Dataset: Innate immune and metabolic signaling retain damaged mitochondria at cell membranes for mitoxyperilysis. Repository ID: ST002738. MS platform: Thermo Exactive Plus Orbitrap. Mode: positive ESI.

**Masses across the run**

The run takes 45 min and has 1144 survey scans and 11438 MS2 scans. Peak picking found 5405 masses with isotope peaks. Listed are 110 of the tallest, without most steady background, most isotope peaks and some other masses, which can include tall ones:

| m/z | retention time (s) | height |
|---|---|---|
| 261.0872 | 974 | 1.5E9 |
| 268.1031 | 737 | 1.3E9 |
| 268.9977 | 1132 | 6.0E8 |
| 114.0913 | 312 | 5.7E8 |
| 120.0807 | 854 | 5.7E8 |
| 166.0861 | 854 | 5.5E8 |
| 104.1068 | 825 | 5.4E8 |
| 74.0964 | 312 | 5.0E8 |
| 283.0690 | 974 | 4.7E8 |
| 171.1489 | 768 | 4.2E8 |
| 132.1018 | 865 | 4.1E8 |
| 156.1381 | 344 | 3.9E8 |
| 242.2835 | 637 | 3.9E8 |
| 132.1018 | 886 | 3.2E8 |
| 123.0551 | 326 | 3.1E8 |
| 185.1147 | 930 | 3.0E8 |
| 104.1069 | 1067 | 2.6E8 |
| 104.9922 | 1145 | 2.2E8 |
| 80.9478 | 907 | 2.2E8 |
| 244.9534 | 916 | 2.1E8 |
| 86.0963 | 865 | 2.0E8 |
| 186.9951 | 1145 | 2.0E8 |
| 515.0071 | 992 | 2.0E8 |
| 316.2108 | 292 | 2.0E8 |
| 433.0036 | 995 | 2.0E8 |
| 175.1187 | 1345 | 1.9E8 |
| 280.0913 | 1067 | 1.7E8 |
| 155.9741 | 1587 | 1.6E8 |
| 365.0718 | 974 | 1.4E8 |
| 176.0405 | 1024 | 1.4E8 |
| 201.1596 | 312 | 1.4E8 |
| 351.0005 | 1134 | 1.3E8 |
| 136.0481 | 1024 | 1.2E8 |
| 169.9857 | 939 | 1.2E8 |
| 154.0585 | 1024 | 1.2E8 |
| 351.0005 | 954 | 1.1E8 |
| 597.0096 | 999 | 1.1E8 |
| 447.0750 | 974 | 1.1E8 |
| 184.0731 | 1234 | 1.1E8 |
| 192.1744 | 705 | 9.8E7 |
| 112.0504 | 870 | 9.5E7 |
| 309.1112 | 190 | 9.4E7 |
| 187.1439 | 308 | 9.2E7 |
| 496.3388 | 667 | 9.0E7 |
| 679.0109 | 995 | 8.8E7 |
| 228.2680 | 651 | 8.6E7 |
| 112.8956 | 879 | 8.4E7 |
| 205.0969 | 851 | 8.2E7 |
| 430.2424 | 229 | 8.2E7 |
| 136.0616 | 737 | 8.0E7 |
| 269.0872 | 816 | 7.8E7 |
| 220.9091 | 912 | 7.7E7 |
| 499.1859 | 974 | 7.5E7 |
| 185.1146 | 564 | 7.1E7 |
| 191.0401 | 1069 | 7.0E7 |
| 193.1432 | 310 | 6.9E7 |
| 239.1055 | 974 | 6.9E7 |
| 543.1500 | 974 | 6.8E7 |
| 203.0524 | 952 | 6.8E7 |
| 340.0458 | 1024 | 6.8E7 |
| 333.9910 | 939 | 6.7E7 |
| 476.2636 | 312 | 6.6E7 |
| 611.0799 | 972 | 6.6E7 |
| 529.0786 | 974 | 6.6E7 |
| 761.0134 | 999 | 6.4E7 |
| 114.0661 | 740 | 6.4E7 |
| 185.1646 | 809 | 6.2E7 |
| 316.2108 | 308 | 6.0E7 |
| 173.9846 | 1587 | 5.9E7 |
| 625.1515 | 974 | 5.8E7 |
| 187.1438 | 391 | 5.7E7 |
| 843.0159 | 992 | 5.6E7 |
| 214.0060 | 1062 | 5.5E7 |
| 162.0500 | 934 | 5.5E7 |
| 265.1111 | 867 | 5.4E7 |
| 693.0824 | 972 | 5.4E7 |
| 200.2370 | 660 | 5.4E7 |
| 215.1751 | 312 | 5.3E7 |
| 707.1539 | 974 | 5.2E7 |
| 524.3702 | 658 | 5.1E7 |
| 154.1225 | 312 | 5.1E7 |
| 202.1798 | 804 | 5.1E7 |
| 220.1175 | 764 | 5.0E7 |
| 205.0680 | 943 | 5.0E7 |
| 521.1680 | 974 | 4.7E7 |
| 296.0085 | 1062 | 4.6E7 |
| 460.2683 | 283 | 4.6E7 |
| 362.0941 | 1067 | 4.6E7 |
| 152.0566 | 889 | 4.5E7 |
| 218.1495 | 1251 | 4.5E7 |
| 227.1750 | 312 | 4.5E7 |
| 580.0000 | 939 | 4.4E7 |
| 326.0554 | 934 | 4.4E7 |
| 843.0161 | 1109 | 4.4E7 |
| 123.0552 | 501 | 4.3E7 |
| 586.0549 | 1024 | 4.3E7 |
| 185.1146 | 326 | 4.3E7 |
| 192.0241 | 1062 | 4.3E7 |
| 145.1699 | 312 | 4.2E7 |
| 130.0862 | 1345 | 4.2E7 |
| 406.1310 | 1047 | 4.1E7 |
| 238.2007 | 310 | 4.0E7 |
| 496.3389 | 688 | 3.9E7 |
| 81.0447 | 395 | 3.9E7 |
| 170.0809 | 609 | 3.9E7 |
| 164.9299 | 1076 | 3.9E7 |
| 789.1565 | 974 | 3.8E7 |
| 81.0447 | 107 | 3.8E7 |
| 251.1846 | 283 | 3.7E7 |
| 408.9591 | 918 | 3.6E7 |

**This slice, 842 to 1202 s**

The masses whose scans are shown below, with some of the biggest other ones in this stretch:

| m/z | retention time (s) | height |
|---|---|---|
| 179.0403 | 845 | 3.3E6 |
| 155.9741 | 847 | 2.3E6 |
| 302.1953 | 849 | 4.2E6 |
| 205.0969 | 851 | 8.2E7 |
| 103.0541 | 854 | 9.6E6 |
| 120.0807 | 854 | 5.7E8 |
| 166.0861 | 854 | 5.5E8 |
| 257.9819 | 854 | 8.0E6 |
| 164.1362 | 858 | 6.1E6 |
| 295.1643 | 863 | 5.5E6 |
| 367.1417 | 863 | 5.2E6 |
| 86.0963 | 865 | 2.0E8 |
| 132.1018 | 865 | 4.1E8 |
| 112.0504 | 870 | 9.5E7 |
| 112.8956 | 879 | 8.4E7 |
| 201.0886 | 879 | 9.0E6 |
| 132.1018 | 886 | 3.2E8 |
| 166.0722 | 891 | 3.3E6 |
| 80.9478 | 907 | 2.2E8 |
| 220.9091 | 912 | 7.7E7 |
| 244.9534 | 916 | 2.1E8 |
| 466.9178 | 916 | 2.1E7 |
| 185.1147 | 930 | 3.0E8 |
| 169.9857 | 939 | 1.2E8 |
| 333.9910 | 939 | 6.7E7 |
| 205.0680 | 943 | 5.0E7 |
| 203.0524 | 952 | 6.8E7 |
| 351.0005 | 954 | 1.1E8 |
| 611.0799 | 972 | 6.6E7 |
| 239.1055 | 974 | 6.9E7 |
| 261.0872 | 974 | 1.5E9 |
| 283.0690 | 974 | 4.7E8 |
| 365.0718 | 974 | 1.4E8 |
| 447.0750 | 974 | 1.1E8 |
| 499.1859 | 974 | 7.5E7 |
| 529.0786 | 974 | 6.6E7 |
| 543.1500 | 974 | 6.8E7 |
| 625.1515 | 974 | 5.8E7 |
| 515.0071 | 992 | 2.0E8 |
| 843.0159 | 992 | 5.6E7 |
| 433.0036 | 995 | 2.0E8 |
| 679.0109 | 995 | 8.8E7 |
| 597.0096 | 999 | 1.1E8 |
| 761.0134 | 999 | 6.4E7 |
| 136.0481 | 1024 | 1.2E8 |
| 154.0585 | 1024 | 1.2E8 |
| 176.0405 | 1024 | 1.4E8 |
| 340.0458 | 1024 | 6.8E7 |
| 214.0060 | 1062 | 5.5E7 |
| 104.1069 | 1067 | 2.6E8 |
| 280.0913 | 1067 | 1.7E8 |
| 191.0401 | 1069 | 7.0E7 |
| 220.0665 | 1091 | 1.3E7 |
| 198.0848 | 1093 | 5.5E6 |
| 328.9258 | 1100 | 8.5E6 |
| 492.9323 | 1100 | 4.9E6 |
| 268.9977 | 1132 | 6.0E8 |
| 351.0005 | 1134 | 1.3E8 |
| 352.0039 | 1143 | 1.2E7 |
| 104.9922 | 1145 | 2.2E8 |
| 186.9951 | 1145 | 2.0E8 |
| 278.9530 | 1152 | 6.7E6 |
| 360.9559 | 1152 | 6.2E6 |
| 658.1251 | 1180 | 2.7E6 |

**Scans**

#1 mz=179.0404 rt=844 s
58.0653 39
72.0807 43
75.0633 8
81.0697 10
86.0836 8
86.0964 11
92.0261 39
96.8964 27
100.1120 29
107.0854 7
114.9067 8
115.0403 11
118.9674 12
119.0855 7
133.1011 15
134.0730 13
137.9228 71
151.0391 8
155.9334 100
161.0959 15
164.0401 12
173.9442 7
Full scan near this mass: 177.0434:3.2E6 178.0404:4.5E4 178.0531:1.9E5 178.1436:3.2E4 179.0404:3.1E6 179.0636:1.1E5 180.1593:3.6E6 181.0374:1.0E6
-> No confident match or formula.

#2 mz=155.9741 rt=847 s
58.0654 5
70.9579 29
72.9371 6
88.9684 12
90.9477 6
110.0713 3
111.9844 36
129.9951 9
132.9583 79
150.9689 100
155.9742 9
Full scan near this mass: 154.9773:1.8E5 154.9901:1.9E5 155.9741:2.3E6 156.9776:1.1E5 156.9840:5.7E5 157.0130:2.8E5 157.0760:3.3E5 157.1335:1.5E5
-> Likely inorganic or metal-containing ion.

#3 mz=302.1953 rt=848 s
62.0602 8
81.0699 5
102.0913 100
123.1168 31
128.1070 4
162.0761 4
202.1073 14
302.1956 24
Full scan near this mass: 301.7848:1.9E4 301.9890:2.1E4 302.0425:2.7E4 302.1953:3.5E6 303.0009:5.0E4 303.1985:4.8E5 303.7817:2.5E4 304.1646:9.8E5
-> Tentatively CC1(C)CC(OC(=O)CCC(=O)O)CC(C)(C)N1CCO or a related isomer (C15H27NO5, [M+H]+).
Peak formulas, by exact mass: 302.1956 = C15H28NO5+ (precursor); 202.1073 = C9H16NO4+; 162.0761 = C6H12NO4+; 123.1168 = C9H15+; 102.0913 = C5H12NO+; 81.0699 = C6H9+; 62.0602 = C2H8NO+

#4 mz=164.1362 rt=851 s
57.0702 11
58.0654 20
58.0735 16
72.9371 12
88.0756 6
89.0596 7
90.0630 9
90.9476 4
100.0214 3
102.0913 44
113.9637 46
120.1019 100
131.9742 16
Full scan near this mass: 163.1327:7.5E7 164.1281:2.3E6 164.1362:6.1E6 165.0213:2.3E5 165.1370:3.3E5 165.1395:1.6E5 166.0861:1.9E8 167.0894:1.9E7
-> Unassigned.

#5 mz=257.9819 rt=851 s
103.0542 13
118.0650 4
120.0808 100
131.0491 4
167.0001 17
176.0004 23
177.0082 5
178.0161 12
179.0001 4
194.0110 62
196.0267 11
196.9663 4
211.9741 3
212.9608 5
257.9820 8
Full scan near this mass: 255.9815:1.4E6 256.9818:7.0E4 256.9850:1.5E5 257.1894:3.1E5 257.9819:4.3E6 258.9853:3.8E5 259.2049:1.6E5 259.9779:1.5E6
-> Neutral losses: HPO3 to 178.0161.

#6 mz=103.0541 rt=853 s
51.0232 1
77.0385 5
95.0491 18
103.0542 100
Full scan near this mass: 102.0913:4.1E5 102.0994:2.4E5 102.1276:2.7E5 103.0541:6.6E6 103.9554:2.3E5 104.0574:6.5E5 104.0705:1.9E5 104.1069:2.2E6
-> Composition C8H7+; not identified further. May be an in-source fragment.

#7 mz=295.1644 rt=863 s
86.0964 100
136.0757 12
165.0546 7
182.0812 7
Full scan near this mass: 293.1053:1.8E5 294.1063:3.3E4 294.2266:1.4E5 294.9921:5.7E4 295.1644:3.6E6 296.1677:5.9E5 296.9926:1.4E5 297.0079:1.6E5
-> Tentatively H-Leu-Tyr-OH, CC(C)CC(N)C(=O)NC(Cc1ccc(O)cc1)C(=O)O or a related isomer (C15H22N2O4, [M+H]+). Likely class: Carboxylic acids and derivatives.
Peak formulas, by exact mass: 182.0812 = C9H12NO3+; 165.0546 = C9H9O3+; 136.0757 = C8H10NO+; 86.0964 = C5H12N+

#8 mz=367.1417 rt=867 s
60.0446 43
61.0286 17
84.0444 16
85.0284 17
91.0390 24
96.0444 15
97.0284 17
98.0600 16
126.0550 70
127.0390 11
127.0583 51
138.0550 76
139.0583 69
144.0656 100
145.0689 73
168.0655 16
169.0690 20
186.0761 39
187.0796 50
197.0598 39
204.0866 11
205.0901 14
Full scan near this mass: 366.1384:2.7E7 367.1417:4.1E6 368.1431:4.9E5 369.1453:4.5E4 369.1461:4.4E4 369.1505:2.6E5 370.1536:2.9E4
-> C14H24NO10+; most likely C14H25NO11 as [M+H-H2O]+. No structure assigned. Likely class: Organooxygen compounds. The selected precursor is its M+1 isotope peak.

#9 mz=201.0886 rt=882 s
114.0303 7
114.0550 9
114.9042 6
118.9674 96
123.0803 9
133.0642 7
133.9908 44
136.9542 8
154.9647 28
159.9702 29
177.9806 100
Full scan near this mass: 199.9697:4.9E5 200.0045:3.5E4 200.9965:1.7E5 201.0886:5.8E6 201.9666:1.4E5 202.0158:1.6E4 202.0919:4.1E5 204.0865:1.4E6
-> Low-mass fragments fit 123.0803 C8H11O+, 114.0550 C5H8NO2+.

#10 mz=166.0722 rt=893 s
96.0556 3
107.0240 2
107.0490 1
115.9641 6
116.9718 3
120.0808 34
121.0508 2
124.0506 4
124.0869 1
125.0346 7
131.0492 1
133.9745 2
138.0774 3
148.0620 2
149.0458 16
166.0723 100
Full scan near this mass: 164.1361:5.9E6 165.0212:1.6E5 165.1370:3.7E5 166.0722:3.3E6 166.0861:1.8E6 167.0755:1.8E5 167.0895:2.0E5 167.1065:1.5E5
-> Tentative composition C6H8N5O+. The call may need more than this one scan.

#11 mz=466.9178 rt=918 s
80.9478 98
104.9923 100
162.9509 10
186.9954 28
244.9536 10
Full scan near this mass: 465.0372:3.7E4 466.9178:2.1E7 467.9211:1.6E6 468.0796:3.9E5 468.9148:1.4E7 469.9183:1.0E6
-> Probably not a sample metabolite as such: salt cluster ion, C8H12O8Cl2Na7+.

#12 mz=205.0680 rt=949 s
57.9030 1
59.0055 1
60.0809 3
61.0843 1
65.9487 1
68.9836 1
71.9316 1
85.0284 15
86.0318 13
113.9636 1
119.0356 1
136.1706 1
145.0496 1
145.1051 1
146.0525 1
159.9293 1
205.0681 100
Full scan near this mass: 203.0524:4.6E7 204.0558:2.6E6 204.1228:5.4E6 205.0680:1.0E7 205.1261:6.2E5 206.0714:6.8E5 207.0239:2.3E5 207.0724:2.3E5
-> Likely Mannitol, OCC(O)C(O)C(O)C(O)CO or a close isomer (C6H14O6, [M+Na]+).

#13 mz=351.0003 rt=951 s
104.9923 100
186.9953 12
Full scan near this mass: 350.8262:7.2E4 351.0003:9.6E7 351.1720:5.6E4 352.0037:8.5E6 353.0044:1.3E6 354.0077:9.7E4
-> Probably not a sample metabolite as such: salt cluster ion, C8H12O8Na5+.

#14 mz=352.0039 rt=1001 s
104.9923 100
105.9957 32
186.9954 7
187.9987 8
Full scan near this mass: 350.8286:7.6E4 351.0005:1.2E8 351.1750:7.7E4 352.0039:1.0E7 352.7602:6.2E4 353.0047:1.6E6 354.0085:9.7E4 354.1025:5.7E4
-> Candidate ion formulas, none certain: C9H16NNaO6PS2+ 0.26.

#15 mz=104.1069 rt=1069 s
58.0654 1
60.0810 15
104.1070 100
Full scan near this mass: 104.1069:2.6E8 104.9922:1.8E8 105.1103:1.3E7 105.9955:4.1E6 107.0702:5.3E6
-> Composition C5H14NO+; not identified further. Likely class: Organonitrogen compounds. May be an in-source fragment.
Peak formulas, by exact mass: 104.1070 = C5H14NO+ (precursor); 60.0810 = C3H10N+ loss of C2H4O; 58.0654 = C3H8N+ loss of C2H6O

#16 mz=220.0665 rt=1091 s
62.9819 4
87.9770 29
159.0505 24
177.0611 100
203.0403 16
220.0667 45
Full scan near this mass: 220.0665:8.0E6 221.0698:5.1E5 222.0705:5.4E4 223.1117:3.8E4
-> Neutral losses: NH3 to 203.0403, HNCO to 177.0611.

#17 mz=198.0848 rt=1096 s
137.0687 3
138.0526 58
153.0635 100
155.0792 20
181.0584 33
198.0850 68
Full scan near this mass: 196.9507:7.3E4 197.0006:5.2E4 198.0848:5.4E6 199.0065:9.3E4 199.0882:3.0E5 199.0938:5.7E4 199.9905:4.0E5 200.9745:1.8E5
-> Level 2: Citrulline | C6H13N3O3 | [M+Na]+ | NC(=O)NCCCC(N)C(=O)O. Class: Organic acids and derivatives > Carboxylic acids and derivatives.
Peak formulas, by exact mass: 198.0850 = C6H13N3NaO3+ (precursor); 181.0584 = C6H10N2NaO3+ loss of NH3; 155.0792 = C5H12N2NaO2+ loss of HNCO; 153.0635 = C5H10N2NaO2+ loss of CH3NO; 138.0526 = C5H9NNaO2+ loss of CH4N2O; 137.0687 = C5H10N2NaO+ loss of CH3NO2

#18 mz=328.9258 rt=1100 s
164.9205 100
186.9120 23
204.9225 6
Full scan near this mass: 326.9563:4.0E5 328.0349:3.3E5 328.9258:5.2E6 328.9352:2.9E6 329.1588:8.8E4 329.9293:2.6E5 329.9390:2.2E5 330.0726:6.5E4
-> Likely inorganic or metal-containing ion.

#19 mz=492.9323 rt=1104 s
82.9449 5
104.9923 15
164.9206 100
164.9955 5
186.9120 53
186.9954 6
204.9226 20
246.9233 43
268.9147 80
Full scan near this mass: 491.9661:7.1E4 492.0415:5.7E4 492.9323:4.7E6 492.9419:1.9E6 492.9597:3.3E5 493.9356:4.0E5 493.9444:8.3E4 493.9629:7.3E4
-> Likely inorganic or metal-containing ion.

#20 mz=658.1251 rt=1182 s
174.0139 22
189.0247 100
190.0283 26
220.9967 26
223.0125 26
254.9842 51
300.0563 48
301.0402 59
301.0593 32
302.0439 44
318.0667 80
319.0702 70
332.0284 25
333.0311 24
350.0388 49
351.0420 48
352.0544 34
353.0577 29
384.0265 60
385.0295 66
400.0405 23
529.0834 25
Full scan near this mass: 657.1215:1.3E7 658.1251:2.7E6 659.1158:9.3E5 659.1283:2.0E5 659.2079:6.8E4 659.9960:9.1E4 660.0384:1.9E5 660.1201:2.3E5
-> Neutral losses: C5H7NO3 to 529.0834. Candidate ion formulas, none certain: C27H32NO14S2+ 0.79. Under C27H32NO14S2+: peaks explained: 529.0834 C22H25O11S2+, 384.0265 C8H18NO12S2+, 353.0577 C9H21O10S2+, 352.0544 C8H18NO12S+, 351.0420 C9H19O10S2+, 350.0388 C8H16NO12S+, 332.0284 C8H14NO11S+, 319.0702 C9H19O10S+, 301.0593 C9H17O9S+, 220.9967 C3H9O9S+.

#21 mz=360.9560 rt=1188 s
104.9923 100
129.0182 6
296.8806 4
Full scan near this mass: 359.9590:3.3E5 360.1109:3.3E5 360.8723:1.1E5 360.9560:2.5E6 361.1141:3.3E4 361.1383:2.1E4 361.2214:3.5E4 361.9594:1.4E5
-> Low-mass fragments fit 129.0182 C5H5O4+.

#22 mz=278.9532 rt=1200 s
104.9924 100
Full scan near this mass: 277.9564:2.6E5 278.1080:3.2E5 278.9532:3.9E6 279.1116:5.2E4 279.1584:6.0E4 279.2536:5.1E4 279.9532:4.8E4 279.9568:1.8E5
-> Candidate ion formulas, none certain: C8H8O5PS2+ 0.09.

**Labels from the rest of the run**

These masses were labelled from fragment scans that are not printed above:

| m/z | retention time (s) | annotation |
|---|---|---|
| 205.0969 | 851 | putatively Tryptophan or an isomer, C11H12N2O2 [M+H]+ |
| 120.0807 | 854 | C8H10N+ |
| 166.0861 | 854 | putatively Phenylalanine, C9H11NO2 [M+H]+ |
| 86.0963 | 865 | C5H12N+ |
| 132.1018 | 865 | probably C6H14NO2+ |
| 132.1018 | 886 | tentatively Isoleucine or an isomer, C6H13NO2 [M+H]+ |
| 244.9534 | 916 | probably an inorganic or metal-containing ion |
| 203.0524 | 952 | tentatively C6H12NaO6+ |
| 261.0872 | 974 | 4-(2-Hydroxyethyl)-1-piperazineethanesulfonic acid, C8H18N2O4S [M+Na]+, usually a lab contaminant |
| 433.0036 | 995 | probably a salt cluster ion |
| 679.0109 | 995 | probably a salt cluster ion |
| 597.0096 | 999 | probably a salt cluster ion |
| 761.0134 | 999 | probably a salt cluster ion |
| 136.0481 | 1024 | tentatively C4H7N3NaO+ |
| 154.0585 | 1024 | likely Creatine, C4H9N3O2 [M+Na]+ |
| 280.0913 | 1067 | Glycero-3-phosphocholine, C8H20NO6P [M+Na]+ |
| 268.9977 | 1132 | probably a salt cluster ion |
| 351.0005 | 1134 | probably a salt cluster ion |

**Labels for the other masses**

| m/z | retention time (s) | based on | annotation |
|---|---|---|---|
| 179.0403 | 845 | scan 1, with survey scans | probably an isotope peak of 177.0433 |
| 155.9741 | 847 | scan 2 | probably an inorganic or metal-containing ion |
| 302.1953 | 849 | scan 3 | tentatively CC1(C)CC(OC(=O)CCC(=O)O)CC(C)(C)N1CCO or an isomer, C15H27NO5 [M+H]+, usually a lab contaminant |
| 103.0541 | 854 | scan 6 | probably C8H7+ |
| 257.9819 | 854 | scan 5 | unknown |
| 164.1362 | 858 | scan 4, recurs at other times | unknown (perhaps background, or a peak's tail) |
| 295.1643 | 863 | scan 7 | tentatively H-Leu-Tyr-OH or an isomer, C15H22N2O4 [M+H]+ |
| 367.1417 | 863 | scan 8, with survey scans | probably an isotope peak of 366.1384 |
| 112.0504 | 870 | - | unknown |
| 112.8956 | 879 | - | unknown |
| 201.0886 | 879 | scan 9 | unknown |
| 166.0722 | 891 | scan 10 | tentatively C6H8N5O+ |
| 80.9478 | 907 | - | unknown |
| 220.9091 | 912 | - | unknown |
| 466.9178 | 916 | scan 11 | probably a salt cluster ion |
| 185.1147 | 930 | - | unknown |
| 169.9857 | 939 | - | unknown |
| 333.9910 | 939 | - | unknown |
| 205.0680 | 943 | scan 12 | likely Mannitol or an isomer, C6H14O6 [M+Na]+ |
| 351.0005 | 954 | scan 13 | probably a salt cluster ion |
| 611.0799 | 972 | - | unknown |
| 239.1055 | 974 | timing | probably [M+H]+ of the molecule that gives 261.0872 (C8H18N2O4S), usually a lab contaminant |
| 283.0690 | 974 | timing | probably [M+2Na-H]+ of the molecule that gives 261.0872 (C8H18N2O4S), usually a lab contaminant |
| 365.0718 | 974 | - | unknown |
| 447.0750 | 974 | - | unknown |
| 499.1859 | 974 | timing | probably [2M+Na]+ of the molecule that gives 261.0872 (C8H18N2O4S), usually a lab contaminant |
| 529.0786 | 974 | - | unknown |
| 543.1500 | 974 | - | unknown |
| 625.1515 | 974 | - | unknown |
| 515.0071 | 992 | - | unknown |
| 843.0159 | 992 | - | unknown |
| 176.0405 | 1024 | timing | probably [M+2Na-H]+ of the molecule that gives 154.0585 (likely Creatine) |
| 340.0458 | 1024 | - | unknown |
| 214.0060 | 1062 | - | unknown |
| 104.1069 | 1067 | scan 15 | C5H14NO+ |
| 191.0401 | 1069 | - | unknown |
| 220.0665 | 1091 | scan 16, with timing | probably [M+2Na-H]+ of the molecule that gives 198.0848 (putatively Citrulline) |
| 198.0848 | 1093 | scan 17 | putatively Citrulline, C6H13N3O3 [M+Na]+ |
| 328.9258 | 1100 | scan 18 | probably an inorganic or metal-containing ion |
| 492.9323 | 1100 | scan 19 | probably an inorganic or metal-containing ion |
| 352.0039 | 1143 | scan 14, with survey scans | probably an isotope peak of 351.0005 |
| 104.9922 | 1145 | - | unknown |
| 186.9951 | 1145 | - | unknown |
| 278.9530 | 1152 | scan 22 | unknown |
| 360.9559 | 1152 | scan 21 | unknown |
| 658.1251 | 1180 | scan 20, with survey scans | probably an isotope peak of 657.1215 |

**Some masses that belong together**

- At 974 s, 4 masses probably come from one molecule, 4-(2-Hydroxyethyl)-1-piperazineethanesulfonic acid (C8H18N2O4S), usually a lab contaminant: 261.0872 [M+Na]+, 239.1055 [M+H]+, 283.0690 [M+2Na-H]+ and 499.1859 [2M+Na]+.
- At 1024 s, 2 masses probably come from one molecule, likely Creatine (C4H9N3O2): 154.0585 [M+Na]+ and 176.0405 [M+2Na-H]+.
- At 1093 s, 2 masses probably come from one molecule, putatively Citrulline (C6H13N3O3): 198.0848 [M+Na]+ and 220.0665 [M+2Na-H]+.